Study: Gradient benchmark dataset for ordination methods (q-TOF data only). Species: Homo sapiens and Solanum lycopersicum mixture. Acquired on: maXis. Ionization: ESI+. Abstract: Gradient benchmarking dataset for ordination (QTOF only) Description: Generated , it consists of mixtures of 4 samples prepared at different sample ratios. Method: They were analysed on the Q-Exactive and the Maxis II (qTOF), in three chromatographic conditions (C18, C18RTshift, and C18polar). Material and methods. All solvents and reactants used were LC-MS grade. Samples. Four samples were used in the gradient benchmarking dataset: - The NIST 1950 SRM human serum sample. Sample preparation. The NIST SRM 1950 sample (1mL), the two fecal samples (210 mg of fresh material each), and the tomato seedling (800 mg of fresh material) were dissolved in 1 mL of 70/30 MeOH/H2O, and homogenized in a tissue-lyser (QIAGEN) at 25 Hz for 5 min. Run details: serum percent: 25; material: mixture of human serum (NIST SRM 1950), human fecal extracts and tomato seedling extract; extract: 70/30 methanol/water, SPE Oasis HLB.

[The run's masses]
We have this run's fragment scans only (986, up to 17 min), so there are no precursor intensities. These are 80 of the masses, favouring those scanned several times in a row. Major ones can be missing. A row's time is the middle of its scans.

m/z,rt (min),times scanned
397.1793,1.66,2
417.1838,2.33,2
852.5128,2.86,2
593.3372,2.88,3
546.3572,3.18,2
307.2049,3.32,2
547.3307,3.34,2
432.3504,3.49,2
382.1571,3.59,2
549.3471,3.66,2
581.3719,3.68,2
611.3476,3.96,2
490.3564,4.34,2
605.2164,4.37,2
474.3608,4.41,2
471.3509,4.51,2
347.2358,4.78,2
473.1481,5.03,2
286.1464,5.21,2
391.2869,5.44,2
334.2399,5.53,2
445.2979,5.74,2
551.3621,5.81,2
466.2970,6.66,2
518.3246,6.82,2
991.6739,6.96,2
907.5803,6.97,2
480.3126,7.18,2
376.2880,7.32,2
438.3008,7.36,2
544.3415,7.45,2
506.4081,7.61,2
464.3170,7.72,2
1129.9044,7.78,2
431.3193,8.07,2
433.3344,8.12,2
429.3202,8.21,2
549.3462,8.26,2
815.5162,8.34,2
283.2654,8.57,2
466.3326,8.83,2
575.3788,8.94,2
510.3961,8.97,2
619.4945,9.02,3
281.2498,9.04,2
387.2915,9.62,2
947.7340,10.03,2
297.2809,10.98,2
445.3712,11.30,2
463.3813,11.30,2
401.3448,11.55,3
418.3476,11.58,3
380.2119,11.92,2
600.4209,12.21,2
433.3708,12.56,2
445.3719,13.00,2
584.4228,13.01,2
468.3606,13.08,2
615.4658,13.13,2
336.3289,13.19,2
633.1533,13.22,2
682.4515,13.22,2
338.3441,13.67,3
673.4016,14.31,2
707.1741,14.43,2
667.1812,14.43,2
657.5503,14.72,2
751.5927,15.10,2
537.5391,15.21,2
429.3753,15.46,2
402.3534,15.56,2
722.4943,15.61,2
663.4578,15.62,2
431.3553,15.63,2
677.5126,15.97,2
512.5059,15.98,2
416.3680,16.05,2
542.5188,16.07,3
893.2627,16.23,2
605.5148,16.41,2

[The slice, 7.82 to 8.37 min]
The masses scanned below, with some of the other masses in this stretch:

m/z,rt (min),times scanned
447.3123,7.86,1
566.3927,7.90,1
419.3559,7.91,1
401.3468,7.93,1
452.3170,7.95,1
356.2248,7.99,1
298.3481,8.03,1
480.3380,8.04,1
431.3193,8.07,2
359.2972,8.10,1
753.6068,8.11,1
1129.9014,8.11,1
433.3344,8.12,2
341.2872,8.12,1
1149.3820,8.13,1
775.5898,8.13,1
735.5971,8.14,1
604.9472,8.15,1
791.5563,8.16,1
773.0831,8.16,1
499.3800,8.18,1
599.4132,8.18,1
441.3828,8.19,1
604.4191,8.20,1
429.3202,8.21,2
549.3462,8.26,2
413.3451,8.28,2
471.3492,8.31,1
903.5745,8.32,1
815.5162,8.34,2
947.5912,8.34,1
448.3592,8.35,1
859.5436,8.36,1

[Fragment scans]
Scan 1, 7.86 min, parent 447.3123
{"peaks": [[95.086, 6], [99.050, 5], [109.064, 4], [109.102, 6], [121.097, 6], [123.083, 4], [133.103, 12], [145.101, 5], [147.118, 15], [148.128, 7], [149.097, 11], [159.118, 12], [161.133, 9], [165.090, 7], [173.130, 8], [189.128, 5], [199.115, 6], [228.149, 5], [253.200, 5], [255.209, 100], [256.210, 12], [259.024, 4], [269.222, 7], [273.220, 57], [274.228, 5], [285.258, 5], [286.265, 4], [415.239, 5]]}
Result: Ion formula C27H43O5+; adduct and structure open. A better scan would help confirm this.

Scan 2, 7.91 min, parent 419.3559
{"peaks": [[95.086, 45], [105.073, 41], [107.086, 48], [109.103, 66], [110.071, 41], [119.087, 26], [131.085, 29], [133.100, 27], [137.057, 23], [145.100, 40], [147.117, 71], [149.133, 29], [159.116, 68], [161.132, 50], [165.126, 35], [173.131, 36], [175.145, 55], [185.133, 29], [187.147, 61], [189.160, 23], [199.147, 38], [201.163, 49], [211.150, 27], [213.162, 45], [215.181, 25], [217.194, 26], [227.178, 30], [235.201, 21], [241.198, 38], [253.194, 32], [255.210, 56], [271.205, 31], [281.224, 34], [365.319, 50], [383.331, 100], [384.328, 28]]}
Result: Mass differences fit 2 H2O to 383.331. Ion formula C27H47O3+; adduct and structure open. A better scan would help confirm this.

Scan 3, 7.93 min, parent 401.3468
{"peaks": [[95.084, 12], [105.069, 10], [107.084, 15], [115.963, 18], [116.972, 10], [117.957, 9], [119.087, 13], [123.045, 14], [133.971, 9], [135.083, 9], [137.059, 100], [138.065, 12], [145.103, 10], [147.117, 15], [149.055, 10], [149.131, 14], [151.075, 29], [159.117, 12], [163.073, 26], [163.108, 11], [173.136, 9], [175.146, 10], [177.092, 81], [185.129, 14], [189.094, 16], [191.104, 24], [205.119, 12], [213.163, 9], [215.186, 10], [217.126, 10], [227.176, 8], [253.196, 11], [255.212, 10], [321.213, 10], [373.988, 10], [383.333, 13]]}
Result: Mass differences fit H2O to 383.333. Small ions: 159.117 C12H15+, 147.117 C11H15+. No formula scored well. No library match.

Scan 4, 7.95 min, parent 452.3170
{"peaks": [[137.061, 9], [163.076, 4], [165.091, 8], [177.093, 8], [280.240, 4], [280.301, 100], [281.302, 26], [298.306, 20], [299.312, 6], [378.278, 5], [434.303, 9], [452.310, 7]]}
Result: Assigned ions: 434.303 C22H45NO5P+, 280.301 C19H38N+. Ion formula probably C22H47NO6P+.

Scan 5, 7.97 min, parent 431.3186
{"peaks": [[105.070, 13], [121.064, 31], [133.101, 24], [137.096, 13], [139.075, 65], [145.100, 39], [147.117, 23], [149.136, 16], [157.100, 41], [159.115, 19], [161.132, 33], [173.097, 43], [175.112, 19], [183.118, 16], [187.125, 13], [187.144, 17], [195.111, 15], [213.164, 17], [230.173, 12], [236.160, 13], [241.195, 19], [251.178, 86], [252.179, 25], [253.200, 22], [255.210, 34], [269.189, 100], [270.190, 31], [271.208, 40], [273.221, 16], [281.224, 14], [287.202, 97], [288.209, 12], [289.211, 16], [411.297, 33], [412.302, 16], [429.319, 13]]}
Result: Ion formula C27H43O4+; adduct and structure open. A better scan would help confirm this.

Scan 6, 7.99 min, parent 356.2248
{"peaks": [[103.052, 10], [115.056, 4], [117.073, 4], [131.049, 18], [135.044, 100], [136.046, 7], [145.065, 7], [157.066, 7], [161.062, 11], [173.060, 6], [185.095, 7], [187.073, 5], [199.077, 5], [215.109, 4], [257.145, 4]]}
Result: Ion formula C22H30NO3+; adduct and structure open. Class: Benzodioxoles. A better scan would help confirm this.

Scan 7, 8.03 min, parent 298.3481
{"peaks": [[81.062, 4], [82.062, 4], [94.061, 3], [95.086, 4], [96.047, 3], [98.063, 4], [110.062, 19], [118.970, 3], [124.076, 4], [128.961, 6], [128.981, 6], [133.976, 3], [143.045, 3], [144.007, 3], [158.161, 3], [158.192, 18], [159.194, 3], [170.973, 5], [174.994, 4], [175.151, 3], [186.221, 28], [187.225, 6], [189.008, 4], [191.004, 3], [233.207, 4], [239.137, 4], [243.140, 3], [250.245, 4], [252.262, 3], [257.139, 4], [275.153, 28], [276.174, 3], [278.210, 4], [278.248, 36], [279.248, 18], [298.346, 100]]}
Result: Ion formula probably C20H44N+. A better scan would help confirm this.

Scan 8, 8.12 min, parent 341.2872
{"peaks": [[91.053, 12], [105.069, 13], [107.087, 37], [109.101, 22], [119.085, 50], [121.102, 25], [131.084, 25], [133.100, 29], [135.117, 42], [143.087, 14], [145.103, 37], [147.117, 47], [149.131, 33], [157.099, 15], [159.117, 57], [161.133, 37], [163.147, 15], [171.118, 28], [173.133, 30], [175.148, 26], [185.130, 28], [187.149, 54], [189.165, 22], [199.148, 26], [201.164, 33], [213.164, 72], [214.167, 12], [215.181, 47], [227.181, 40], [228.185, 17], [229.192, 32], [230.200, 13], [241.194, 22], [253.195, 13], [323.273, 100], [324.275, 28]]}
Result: Mass differences fit H2O to 323.273. Peaks explained: 323.273 C24H35+, 213.164 C16H21+. C24H37O+; most likely C24H40O3 as [M+H-2H2O]+. No structure assigned. Class: Steroids and steroid derivatives.
Candidates, with the chance of each:
CC(CCC=O)C1CCC2C3C(O)CC4CCCCC4(C)C3CC(O)C12C as [M+H-2H2O]+ 6%
CC(CCC=O)C1CCC2C3CCC4CC(=O)CCC4(C)C3CCC12C as [M+H-H2O]+ 5%
Lithocholic acid, CC(CCC(=O)O)C1CCC2C3CCC4CC(O)CCC4(C)C3CCC12C as [M+H-2H2O]+ 4%
CC(CCC=O)C1CCC2C3CC(O)C4CC(O)CCC4(C)C3CCC12C as [M+H-2H2O]+ 3%
none of these 82%

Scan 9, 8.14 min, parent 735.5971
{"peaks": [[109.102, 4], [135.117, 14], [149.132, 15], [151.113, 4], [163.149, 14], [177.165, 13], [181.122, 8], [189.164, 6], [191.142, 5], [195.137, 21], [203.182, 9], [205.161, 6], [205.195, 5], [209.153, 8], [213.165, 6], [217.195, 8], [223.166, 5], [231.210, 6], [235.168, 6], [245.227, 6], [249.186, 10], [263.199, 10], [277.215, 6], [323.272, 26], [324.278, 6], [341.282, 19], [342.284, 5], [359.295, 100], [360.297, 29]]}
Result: Assigned ions: 359.295 C24H39O2+, 341.282 C24H37O+, 323.272 C24H35+, 195.137 C12H19O2+, 149.132 C11H17+, 135.117 C10H15+. [M+H]+ of C48H78O5; a weak lead is CC(CCC(=O)OC1CCC2(C)C(CCC3C2CCC2(C)C(C(C)CCC(=O)O)CCC32)C1)C1CCC2C3CCC4CC(O)CCC4(C)C3CCC12C or something close to it. Class: Steroids and steroid derivatives.
Candidates for C48H78O5 [M+H]+, with the chance of each:
CC(CCC(=O)OC1CCC2(C)C(CCC3C2CCC2(C)C(C(C)CCC(=O)O)CCC32)C1)C1CCC2C3CCC4CC(O)CCC4(C)C3CCC12C 25%
CC(CCC(=O)OC(=O)CCC(C)C1CCC2C3CCC4CC(O)CCC4(C)C3CCC12C)C1CCC2C3CCC4CC(O)CCC4(C)C3CCC12C 4%
none of these 71%

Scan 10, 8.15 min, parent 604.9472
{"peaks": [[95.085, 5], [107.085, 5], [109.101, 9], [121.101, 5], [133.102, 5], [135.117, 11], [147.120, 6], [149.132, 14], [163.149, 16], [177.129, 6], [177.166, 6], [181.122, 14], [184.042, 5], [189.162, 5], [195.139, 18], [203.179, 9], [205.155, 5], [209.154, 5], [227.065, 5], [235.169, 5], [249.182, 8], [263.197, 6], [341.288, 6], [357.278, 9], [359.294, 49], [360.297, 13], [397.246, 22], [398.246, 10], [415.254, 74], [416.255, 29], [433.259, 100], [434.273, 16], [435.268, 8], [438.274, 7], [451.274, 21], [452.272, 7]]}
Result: Small ions: 163.149 C12H19+, 149.132 C11H17+, 135.117 C10H15+, 109.101 C8H13+. No formula scored well. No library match.

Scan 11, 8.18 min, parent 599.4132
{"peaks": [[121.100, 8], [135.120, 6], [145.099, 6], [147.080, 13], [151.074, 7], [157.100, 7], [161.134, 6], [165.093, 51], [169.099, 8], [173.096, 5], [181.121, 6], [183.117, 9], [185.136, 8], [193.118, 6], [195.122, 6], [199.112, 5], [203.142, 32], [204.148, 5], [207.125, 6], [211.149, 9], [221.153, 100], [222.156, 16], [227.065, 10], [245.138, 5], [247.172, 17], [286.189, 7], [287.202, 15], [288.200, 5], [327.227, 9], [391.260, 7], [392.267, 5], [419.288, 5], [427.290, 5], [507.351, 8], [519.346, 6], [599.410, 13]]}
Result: Small ions: 157.100 C12H13+, 121.100 C9H13+. No formula scored well. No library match.

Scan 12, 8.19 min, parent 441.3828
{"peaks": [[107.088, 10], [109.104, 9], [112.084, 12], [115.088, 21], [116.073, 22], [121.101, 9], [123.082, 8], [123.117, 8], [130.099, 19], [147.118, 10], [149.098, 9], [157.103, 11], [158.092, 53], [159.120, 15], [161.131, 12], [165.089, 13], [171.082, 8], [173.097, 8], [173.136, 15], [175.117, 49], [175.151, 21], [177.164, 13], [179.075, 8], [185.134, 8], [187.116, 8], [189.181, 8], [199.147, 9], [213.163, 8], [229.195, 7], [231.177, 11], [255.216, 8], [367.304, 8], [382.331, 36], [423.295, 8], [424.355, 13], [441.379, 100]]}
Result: Fragments: 424.355 C24H46N3O3+, 382.331 C23H44NO3+, 177.164 C13H21+, 158.092 C6H12N3O2+. C24H49N4O3+; most likely C24H48N4O3 as [M+H]+. No structure assigned.

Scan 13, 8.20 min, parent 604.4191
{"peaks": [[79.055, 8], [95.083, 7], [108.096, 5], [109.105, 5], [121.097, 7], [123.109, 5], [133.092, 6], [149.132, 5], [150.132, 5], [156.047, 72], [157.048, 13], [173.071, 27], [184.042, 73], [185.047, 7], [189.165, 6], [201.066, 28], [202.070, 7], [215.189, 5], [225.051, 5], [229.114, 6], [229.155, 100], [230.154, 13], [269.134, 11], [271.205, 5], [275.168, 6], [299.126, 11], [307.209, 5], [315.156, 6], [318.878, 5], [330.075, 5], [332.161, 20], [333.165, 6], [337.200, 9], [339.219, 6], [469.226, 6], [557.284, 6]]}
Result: Small ions: 149.132 C11H17+, 121.097 C4H13N2O2+. No formula scored well. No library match.

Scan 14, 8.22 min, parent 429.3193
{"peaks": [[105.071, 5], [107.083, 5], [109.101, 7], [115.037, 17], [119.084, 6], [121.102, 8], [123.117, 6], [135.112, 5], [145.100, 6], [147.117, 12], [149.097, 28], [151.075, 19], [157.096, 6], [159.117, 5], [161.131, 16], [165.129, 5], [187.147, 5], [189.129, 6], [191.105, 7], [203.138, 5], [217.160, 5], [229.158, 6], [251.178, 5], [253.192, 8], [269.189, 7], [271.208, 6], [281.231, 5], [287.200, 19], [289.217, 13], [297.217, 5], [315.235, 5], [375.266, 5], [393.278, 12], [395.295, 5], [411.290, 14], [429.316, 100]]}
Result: Small ions: 149.097 C10H13O+, 147.117 C11H15+, 123.117 C9H15+, 121.102 C9H13+, 109.101 C8H13+. No formula scored well. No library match.

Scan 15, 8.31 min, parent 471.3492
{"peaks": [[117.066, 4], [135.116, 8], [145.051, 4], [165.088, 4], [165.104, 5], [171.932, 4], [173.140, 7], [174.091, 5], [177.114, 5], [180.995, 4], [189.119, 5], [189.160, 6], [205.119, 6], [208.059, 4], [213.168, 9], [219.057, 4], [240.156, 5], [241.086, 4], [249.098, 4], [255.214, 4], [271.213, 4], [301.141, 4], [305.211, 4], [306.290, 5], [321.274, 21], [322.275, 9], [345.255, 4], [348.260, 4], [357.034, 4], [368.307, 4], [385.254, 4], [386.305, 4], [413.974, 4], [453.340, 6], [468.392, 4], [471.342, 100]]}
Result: Small ions: 145.051 C7H5N4+, 135.116 C10H15+, 117.066 C4H9N2O2+. No formula scored well. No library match.

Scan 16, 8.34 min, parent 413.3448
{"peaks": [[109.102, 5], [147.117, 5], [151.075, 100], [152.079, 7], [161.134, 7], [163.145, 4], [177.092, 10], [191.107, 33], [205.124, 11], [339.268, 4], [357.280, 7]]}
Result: [M+H]+ of C28H44O2; a weak lead is CC(C)=CCCC(C)CCCC(C)=CCCC1(C)CCc2cc(O)c(C)c(C)c2O1 or something close to it. Class: Prenol lipids. A better scan would help confirm this.
Candidates for C28H44O2 [M+H]+, with the chance of each:
CC(C)=CCCC(C)CCCC(C)=CCCC1(C)CCc2cc(O)c(C)c(C)c2O1 28%
CC(=CCCC1(C)CCc2c(C)c(O)cc(C)c2O1)CCC=C(C)CCCC(C)C 16%
C=CC(C(C)CCC=C(C)CCCC(C)C)C1(C)CCc2c(C)c(O)cc(C)c2O1 3%
none of these 53%

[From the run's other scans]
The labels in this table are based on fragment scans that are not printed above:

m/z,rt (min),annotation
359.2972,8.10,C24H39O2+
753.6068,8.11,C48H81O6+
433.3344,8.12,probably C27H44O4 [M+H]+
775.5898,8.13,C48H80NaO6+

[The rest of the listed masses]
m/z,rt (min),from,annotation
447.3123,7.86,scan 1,probably C27H43O5+
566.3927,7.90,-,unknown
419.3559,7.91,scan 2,probably C27H47O3+
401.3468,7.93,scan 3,unknown
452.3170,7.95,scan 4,tentatively C22H47NO6P+
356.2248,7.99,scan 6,probably C22H30NO3+
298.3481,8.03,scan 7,tentatively C20H44N+
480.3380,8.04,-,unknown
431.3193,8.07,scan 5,probably C27H43O4+
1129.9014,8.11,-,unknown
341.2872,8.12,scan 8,probably C24H40O3 [M+H-2H2O]+
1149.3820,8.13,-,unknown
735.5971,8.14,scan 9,"tentatively CC(CCC(=O)OC1CCC2(C)C(CCC3C2CCC2(C)C(C(C)CCC(=O)O)CCC32)C1)C1CCC2C3CCC4CC(O)CCC4(C)C3CCC12C or an isomer, C48H78O5 [M+H]+"
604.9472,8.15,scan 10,unknown
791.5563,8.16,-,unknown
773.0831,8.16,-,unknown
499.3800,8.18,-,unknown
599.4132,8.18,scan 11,unknown
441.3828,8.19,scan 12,probably C24H48N4O3 [M+H]+
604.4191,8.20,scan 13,unknown
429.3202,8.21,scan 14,unknown
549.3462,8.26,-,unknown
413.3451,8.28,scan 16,"tentatively CC(C)=CCCC(C)CCCC(C)=CCCC1(C)CCc2cc(O)c(C)c(C)c2O1 or an isomer, C28H44O2 [M+H]+"
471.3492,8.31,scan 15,unknown
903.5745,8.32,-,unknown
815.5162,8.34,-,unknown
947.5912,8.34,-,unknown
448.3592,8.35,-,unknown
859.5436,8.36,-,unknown